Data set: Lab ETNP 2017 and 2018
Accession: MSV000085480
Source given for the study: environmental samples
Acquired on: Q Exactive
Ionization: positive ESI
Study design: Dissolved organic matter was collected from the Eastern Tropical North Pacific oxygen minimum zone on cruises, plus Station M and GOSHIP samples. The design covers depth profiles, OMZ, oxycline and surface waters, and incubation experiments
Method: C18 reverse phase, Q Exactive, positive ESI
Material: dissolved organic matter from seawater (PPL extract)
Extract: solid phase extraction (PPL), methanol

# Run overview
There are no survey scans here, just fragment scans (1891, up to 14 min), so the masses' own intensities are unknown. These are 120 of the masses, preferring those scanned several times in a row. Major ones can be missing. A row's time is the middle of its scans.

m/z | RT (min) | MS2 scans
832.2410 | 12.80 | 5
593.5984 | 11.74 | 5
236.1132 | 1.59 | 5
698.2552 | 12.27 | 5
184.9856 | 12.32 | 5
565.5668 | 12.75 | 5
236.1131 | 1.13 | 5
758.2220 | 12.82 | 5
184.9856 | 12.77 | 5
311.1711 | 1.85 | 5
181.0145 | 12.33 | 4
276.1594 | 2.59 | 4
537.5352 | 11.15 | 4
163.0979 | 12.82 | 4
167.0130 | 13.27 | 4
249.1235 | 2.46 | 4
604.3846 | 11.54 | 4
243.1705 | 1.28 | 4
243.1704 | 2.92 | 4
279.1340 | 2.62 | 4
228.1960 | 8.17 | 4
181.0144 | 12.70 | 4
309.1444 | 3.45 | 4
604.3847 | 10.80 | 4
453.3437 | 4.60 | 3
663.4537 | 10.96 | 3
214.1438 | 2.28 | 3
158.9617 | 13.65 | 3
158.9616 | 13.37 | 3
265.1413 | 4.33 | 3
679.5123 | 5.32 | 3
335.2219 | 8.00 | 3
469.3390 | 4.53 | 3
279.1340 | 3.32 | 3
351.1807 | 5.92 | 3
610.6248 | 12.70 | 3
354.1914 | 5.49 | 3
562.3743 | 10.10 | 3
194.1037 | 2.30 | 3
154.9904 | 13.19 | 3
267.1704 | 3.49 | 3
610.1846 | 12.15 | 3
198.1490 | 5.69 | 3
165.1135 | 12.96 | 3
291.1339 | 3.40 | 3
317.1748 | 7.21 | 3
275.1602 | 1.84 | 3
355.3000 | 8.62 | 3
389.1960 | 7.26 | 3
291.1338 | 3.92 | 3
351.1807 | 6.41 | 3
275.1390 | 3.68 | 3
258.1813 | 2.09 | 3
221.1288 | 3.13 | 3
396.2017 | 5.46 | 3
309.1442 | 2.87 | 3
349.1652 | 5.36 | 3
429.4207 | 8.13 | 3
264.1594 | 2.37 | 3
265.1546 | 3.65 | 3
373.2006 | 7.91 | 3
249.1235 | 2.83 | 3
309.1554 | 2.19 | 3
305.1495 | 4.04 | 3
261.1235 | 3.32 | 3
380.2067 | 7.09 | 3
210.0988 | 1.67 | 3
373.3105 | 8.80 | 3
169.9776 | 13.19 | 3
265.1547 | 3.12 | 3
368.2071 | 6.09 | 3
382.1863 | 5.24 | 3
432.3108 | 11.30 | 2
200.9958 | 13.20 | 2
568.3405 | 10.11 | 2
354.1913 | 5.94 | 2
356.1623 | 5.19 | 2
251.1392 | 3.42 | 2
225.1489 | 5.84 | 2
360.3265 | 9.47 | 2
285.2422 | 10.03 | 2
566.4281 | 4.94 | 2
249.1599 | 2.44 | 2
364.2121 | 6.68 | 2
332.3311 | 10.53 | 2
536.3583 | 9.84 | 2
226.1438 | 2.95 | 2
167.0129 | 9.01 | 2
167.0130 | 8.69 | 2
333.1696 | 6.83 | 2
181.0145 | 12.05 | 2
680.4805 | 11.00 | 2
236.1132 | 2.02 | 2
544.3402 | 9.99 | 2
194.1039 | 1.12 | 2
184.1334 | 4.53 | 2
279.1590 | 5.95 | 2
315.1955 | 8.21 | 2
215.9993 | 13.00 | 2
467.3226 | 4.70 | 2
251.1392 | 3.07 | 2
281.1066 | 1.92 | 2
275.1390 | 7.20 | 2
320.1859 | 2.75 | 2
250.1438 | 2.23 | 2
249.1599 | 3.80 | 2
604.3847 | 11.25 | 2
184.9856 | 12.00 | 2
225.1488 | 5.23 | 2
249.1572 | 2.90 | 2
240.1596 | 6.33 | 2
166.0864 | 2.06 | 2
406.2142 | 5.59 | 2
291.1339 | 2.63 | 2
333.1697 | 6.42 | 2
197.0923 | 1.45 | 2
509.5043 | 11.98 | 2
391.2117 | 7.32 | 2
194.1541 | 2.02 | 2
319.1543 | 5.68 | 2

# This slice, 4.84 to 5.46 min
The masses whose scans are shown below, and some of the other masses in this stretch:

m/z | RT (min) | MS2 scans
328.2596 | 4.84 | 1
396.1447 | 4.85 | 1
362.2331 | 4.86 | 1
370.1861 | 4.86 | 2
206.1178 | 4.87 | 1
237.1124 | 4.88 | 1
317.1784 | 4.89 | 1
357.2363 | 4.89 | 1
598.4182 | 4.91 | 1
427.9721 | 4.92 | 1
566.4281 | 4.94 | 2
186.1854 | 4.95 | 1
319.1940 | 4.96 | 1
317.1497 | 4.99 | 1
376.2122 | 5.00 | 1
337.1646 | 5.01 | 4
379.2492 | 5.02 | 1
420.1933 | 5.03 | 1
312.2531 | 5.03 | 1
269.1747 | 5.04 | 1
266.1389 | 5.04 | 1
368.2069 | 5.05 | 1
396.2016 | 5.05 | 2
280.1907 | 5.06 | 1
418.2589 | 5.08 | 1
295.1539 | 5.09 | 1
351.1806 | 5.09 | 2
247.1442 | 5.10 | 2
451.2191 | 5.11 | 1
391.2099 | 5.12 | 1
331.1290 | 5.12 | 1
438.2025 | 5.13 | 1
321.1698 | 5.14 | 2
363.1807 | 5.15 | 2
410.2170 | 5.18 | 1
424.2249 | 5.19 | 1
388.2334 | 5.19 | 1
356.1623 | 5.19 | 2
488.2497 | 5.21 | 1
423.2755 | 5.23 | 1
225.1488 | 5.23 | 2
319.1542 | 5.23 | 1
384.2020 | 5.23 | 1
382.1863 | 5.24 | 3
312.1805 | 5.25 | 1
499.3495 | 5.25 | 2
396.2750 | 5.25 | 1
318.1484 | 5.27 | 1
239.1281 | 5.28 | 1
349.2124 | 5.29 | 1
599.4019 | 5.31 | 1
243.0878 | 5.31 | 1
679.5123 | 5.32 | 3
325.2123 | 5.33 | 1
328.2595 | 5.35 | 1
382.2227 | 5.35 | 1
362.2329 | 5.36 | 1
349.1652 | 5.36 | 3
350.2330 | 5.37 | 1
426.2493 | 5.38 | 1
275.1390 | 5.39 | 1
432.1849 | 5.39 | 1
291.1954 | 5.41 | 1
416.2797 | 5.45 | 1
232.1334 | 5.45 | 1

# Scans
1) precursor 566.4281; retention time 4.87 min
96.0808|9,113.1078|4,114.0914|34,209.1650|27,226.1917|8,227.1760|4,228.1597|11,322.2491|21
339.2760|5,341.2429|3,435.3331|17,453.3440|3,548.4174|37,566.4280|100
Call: Tentatively O=C1CCCCCNC(=O)CCCCCNC(=O)CCCCCNC(=O)CCCCCNC(=O)CCCCCN1 (C30H55N5O5, [M+H]+). Confidence 0.58.
Chance of each structure for C30H55N5O5 [M+H]+:
- O=C1CCCCCNC(=O)CCCCCNC(=O)CCCCCNC(=O)CCCCCNC(=O)CCCCCN1, p=58%
- none of these, p=42%
Assigned peaks:
- 566.4280 precursor
- 548.4174 C30H54N5O4+ loss of H2O
- 453.3440 C24H45N4O4+
- 435.3331 C24H43N4O3+
- 341.2429 C18H33N2O4+
- 339.2760 C18H35N4O2+
- 322.2491 C18H32N3O2+
- 228.1597 C12H22NO3+
- 227.1760 C12H23N2O2+
- 226.1917 C12H24N3O+
- 209.1650 C12H21N2O+
- 114.0914 C6H12NO+
- 113.1078 C6H13N2+
- 96.0808 C6H10N+

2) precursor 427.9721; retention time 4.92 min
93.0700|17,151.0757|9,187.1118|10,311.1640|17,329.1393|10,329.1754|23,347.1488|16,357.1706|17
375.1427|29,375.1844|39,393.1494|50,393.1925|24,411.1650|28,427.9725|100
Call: By mass alone: 151.0757 C9H11O2+, 93.0700 C7H9+. Formula: undetermined. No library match.

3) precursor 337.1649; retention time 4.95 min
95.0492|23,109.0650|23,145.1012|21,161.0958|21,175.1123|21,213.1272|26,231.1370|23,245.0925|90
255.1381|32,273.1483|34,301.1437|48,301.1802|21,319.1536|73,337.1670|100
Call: Neutral losses: H2O to 319.1536, 2 H2O to 301.1437, CH2O2 + H2O to 273.1483, C6H10O5 to 175.1123. By mass alone: 145.1012 C11H13+, 109.0650 C7H9O+, 95.0492 C6H7O+. Formula: undetermined. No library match.

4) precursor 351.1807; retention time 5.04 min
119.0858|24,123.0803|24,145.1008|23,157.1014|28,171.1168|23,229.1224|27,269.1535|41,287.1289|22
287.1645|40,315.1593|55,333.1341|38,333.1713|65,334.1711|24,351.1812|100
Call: C19H27O6+; most likely C19H26O6 as [M+H]+. No structure assigned. Confidence 0.89.
Assigned peaks:
- 351.1812 precursor
- 315.1593 C19H23O4+ loss of 2 H2O
- 287.1645 C18H23O3+ loss of CH2O2 + H2O
- 287.1289 C17H19O4+
- 269.1535 C18H21O2+
- 229.1224 C15H17O2+
- 171.1168 C13H15+
- 157.1014 C12H13+
- 145.1008 C11H13+
- 123.0803 C8H11O+
- 119.0858 C9H11+

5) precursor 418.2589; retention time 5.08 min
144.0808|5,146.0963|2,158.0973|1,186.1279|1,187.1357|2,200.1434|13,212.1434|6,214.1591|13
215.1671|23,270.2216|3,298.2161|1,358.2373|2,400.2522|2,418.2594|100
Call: C24H36NO5+; most likely C24H35NO5 as [M+H]+. No structure assigned. Confidence 0.78.
Assigned peaks:
- 418.2594 precursor
- 358.2373 C22H32NO3+ loss of C2H4O2
- 298.2161 C20H28NO+
- 270.2216 C19H28N+
- 215.1671 C15H21N+•
- 214.1591 C15H20N+
- 212.1434 C15H18N+
- 200.1434 C14H18N+
- 186.1279 C13H16N+
- 158.0973 C11H12N+
- 146.0963 C10H12N+
- 144.0808 C10H10N+

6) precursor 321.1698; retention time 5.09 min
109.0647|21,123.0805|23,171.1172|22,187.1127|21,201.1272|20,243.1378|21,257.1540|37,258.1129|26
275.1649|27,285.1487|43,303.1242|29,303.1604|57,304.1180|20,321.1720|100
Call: Neutral losses: 2 H2O to 285.1487, CH2O2 to 275.1649, CH2O2 + H2O to 257.1540. By mass alone: 171.1172 C13H15+, 123.0805 C8H11O+, 109.0647 C7H9O+. Formula: undetermined. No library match.

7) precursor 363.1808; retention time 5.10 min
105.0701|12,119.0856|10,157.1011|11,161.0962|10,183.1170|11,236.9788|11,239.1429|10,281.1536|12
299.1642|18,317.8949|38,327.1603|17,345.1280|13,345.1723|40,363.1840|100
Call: Neutral losses: 2 H2O to 327.1603, CH2O2 + H2O to 299.1642, C6H12O6 to 183.1170. By mass alone: 157.1011 C12H13+, 119.0856 C9H11+, 105.0701 C8H9+. Formula: undetermined. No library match.

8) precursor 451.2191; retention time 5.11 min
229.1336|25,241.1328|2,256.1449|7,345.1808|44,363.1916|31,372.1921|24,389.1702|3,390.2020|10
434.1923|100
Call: Ion formula probably C21H31N4O7+. Confidence 0.55.
Assigned peaks:
- 434.1923 C21H28N3O7+ loss of NH3
- 390.2020 C20H28N3O5+ loss of CH3NO2
- 372.1921 C20H26N3O4+ loss of CH5NO3
- 363.1916 C19H27N2O5+ loss of C2H4N2O2
- 345.1808 C19H25N2O4+
- 256.1449 C15H18N3O+
- 229.1336 C14H17N2O+

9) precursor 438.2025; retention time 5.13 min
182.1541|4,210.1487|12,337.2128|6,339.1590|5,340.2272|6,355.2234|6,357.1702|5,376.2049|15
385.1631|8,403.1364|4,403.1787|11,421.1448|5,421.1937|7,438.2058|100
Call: Formula: undetermined. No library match.

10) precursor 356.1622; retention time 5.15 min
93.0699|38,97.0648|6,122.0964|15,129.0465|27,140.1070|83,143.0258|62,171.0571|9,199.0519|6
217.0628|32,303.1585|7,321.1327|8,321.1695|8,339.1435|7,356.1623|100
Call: Likely calcium adduct ion: CaC15H28N2O5+. Confidence 0.60.

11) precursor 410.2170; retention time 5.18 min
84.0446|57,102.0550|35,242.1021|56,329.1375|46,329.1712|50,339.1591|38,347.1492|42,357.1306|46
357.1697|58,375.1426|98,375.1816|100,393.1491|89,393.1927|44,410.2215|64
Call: By mass alone: 102.0550 C4H8NO2+, 84.0446 C4H6NO+. Formula: undetermined. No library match.

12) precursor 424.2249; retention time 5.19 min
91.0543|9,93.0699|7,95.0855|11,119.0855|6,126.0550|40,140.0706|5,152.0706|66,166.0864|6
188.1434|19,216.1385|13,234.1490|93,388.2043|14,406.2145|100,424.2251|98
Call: C23H35ClNO4+; most likely C23H34ClNO4 as [M+H]+. No structure assigned. Confidence 0.89.
Assigned peaks:
- 424.2251 precursor
- 406.2145 C23H33ClNO3+ loss of H2O
- 388.2043 C23H31ClNO2+ loss of 2 H2O
- 234.1490 C14H20NO2+
- 216.1385 C14H18NO+
- 188.1434 C13H18N+
- 166.0864 C9H12NO2+
- 152.0706 C8H10NO2+
- 140.0706 C7H10NO2+
- 126.0550 C6H8NO2+
- 119.0855 C9H11+
- 95.0855 C7H11+
- 93.0699 C7H9+
- 91.0543 C7H7+

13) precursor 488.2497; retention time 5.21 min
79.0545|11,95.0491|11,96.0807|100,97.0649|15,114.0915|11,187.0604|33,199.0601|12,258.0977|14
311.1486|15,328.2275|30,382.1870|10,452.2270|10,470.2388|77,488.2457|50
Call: Ion formula C23H38NO10+; adduct and structure open. Confidence 0.98.
Assigned peaks:
- 488.2457 precursor
- 470.2388 C23H36NO9+ loss of H2O
- 452.2270 C23H34NO8+ loss of 2 H2O
- 382.1870 C19H28NO7+
- 328.2275 C21H30NO2+
- 311.1486 C16H23O6+
- 258.0977 C11H16NO6+
- 199.0601 C9H11O5+
- 187.0604 C8H11O5+
- 114.0915 C6H12NO+
- 97.0649 C6H9O+
- 96.0807 C6H10N+
- 95.0491 C6H7O+
- 79.0545 C6H7+

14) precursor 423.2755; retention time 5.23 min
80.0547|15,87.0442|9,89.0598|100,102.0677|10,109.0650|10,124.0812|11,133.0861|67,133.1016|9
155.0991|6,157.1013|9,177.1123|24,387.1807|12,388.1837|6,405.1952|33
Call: By mass alone: 157.1013 C12H13+, 109.0650 C7H9O+, 89.0598 C4H9O2+, 87.0442 C4H7O2+. Formula: undetermined. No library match.

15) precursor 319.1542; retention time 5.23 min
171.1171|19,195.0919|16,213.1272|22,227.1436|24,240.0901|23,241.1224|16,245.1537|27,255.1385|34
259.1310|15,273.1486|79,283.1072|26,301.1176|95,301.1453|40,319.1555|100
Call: Ion formula C18H23O5+; adduct and structure open. Confidence 1.00.
Assigned peaks:
- 319.1555 precursor
- 273.1486 C17H21O3+ loss of CH2O2
- 255.1385 C17H19O2+ loss of CH2O2 + H2O
- 245.1537 C16H21O2+ loss of C2H2O3
- 241.1224 C16H17O2+ loss of C2H6O3
- 227.1436 C16H19O+ loss of C2H4O4
- 213.1272 C15H17O+
- 171.1171 C13H15+

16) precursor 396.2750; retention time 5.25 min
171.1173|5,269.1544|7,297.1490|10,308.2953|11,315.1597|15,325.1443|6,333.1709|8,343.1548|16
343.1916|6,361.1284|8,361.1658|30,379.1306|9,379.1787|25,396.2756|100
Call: By mass alone: 171.1173 C13H15+. Formula: undetermined. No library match.

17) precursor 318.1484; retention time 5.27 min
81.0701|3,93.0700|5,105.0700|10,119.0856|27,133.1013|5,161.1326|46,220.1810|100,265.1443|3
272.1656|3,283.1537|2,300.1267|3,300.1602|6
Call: Ranked ion formulas (unconfirmed): C13H24N3O4S+, score 0.69. If right, neutral C13H23N3O4S, [M+H]+. Assuming C13H24N3O4S+: assigned product ions: 220.1810 C13H22N3+, 161.1326 C12H17+, 119.0856 C9H11+, 105.0700 C8H9+, 93.0700 C7H9+. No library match.

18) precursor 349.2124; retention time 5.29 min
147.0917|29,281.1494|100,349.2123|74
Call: C19H29N2O4+; most likely C19H28N2O4 as [M+H]+. No structure assigned. Confidence 0.84.
Assigned peaks:
- 349.2123 precursor
- 281.1494 C14H21N2O4+ loss of C5H8
- 147.0917 C9H11N2+

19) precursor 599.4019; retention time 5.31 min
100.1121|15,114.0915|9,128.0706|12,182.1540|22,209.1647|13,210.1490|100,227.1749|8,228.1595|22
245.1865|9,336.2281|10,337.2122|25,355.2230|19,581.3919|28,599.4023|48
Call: Tentatively O=C(O)CCCCCNC(=O)CCCCCNC(=O)CCCCCNC(=O)CCCCCNC(=O)CCCCC(=O)O or a related isomer (C30H54N4O8, [M+H]+). Confidence 0.52.
Chance of each structure for C30H54N4O8 [M+H]+:
- O=C(O)CCCCCNC(=O)CCCCCNC(=O)CCCCCNC(=O)CCCCCNC(=O)CCCCC(=O)O, p=13%
- none of these, p=87%
Assigned peaks:
- 599.4023 precursor
- 581.3919 C30H53N4O7+ loss of H2O
- 355.2230 C18H31N2O5+
- 337.2122 C18H29N2O4+
- 336.2281 C18H30N3O3+
- 245.1865 C12H25N2O3+
- 228.1595 C12H22NO3+
- 227.1749 C12H23N2O2+
- 210.1490 C12H20NO2+
- 209.1647 C12H21N2O+
- 182.1540 C11H20NO+
- 128.0706 C6H10NO2+
- 114.0915 C6H12NO+
- 100.1121 C6H14N+

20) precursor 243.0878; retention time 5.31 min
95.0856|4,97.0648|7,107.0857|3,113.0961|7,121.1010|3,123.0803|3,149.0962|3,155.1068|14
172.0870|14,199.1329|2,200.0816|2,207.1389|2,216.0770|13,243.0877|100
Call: Ion formula C12H11N4O2+; adduct and structure open.

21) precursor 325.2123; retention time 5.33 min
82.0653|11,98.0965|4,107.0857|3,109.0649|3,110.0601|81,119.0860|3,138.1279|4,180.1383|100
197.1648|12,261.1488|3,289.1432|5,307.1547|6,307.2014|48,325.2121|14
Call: Ion formula C17H29N2O4+; adduct and structure open. Confidence 0.99.
Assigned peaks:
- 325.2121 precursor
- 307.2014 C17H27N2O3+ loss of H2O
- 197.1648 C11H21N2O+
- 180.1383 C11H18NO+
- 110.0601 C6H8NO+
- 98.0965 C6H12N+
- 82.0653 C5H8N+

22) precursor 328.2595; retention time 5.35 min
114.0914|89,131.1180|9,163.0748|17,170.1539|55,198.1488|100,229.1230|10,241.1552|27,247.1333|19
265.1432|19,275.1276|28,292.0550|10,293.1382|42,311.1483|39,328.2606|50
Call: C17H34N3O3+; most likely C17H33N3O3 as [M+H]+. No structure assigned. Confidence 0.86.
Assigned peaks:
- 328.2606 precursor
- 241.1552 C12H21N2O3+ loss of C5H13N
- 198.1488 C11H20NO2+
- 170.1539 C10H20NO+
- 163.0748 C10H11O2+
- 131.1180 C6H15N2O+
- 114.0914 C6H12NO+

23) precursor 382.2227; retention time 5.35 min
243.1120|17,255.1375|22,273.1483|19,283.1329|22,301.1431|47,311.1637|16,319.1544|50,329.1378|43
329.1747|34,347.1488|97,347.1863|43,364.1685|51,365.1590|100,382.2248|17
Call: C20H32NO6+; most likely C20H28O6 as [M+NH4]+. No structure assigned. Confidence 0.88.
Assigned peaks:
- 382.2248 precursor
- 347.1863 C20H27O5+ loss of H2O + NH3
- 329.1747 C20H25O4+ loss of 2 H2O + NH3
- 319.1544 C18H23O5+
- 311.1637 C20H23O3+
- 301.1431 C18H21O4+
- 283.1329 C18H19O3+
- 273.1483 C17H21O3+
- 255.1375 C17H19O2+

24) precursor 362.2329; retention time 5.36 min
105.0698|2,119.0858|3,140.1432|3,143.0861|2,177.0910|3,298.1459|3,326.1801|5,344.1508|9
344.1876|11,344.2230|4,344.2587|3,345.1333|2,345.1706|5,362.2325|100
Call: Ion formula probably C21H32NO4+.

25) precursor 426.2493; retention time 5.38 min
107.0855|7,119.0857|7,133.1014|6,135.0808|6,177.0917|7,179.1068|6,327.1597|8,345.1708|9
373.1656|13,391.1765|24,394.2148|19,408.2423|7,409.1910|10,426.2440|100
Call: By mass alone: 135.0808 C9H11O+, 119.0857 C9H11+, 107.0855 C8H11+. Formula: undetermined. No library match.

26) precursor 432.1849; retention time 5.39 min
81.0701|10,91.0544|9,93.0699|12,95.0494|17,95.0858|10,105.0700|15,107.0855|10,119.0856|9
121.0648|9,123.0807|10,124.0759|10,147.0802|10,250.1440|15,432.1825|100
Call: By mass alone: 124.0759 C7H10NO+, 123.0807 C8H11O+, 121.0648 C8H9O+, 119.0856 C9H11+, 107.0855 C8H11+, 105.0700 C8H9+, 95.0858 C7H11+, 95.0494 C6H7O+, 93.0699 C7H9+, 91.0544 C7H7+, 81.0701 C6H9+. Ranked ion formulas (unconfirmed): C23H30NO5S+, score 0.38. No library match.

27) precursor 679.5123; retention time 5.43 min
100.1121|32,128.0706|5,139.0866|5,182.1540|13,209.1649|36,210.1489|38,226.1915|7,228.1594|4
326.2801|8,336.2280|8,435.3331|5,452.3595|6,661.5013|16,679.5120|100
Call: Tentatively O=C1CCCCC(=O)NCCCCCCNC(=O)CCCCC(=O)NCCCCCCNC(=O)CCCCC(=O)NCCCCCCN1 or a related isomer (C36H66N6O6, [M+H]+). Confidence 0.51. Likely class: Lactams.
Chance of each structure for C36H66N6O6 [M+H]+:
- O=C1CCCCC(=O)NCCCCCCNC(=O)CCCCC(=O)NCCCCCCNC(=O)CCCCC(=O)NCCCCCCN1, p=35%
- none of these, p=65%
Assigned peaks:
- 679.5120 precursor
- 661.5013 C36H65N6O5+ loss of H2O
- 452.3595 C24H46N5O3+
- 435.3331 C24H43N4O3+
- 336.2280 C18H30N3O3+
- 326.2801 C18H36N3O2+
- 228.1594 C12H22NO3+
- 226.1915 C12H24N3O+
- 210.1489 C12H20NO2+
- 209.1649 C12H21N2O+
- 182.1540 C11H20NO+
- 139.0866 C7H11N2O+
- 128.0706 C6H10NO2+
- 100.1121 C6H14N+

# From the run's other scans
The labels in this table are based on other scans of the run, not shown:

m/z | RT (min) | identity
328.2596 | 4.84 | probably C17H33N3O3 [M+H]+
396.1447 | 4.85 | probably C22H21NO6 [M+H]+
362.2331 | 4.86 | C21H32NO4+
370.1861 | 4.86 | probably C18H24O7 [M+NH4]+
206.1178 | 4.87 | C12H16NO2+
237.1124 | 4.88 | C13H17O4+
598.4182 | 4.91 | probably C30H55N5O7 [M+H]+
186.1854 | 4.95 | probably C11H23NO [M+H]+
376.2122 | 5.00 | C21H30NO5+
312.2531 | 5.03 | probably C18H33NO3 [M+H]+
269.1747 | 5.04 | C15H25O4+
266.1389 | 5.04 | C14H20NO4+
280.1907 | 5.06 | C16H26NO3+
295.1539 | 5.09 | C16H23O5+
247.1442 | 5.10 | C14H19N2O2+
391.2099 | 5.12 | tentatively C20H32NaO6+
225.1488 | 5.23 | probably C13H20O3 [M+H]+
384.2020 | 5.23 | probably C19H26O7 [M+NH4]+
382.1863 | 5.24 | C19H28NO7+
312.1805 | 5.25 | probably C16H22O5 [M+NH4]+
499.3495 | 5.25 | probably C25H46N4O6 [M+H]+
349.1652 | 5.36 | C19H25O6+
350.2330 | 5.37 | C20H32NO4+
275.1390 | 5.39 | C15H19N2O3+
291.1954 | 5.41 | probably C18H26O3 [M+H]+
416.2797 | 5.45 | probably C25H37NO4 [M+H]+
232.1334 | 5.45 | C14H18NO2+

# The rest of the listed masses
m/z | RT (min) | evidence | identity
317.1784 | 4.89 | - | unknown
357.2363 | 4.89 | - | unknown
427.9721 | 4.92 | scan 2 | unknown
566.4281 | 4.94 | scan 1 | tentatively O=C1CCCCCNC(=O)CCCCCNC(=O)CCCCCNC(=O)CCCCCNC(=O)CCCCCN1, C30H55N5O5 [M+H]+, usually a lab contaminant
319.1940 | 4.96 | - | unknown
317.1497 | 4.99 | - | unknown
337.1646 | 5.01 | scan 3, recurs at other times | unknown (perhaps background, or a peak's tail)
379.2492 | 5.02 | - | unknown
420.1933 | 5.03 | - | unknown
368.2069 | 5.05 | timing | probably [M+NH4]+ of the molecule that gives 351.1806 (C19H26O6)
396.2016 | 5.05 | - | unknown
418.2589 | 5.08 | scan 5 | probably C24H35NO5 [M+H]+
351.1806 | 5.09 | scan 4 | probably C19H26O6 [M+H]+
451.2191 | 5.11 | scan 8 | tentatively C21H31N4O7+
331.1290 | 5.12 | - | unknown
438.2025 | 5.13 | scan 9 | unknown
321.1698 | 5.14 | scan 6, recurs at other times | unknown (perhaps background, or a peak's tail)
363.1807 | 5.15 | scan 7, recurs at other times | unknown (perhaps background, or a peak's tail)
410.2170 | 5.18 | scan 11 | unknown
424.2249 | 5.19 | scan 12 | probably C23H34ClNO4 [M+H]+
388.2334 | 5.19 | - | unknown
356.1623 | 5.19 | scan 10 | probably a calcium adduct ion
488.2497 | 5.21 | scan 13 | C23H38NO10+
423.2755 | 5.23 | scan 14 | unknown
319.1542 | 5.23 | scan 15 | C18H23O5+
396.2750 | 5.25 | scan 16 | unknown
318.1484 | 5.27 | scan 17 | unknown
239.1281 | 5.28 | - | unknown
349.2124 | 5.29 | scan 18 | probably C19H28N2O4 [M+H]+
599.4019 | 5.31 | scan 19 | tentatively O=C(O)CCCCCNC(=O)CCCCCNC(=O)CCCCCNC(=O)CCCCCNC(=O)CCCCC(=O)O or an isomer, C30H54N4O8 [M+H]+, usually a lab contaminant
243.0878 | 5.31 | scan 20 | probably C12H11N4O2+
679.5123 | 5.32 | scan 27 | tentatively O=C1CCCCC(=O)NCCCCCCNC(=O)CCCCC(=O)NCCCCCCNC(=O)CCCCC(=O)NCCCCCCN1 or an isomer, C36H66N6O6 [M+H]+, usually a lab contaminant
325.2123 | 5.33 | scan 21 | C17H29N2O4+
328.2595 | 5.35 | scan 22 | probably C17H33N3O3 [M+H]+
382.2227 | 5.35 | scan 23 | probably C20H28O6 [M+NH4]+
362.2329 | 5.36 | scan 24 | tentatively C21H32NO4+
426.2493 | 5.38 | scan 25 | unknown
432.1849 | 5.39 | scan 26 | unknown

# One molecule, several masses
- At 5.09 min, 2 masses probably come from one molecule, C19H26O6: 351.1806 [M+H]+ and 368.2069 [M+NH4]+.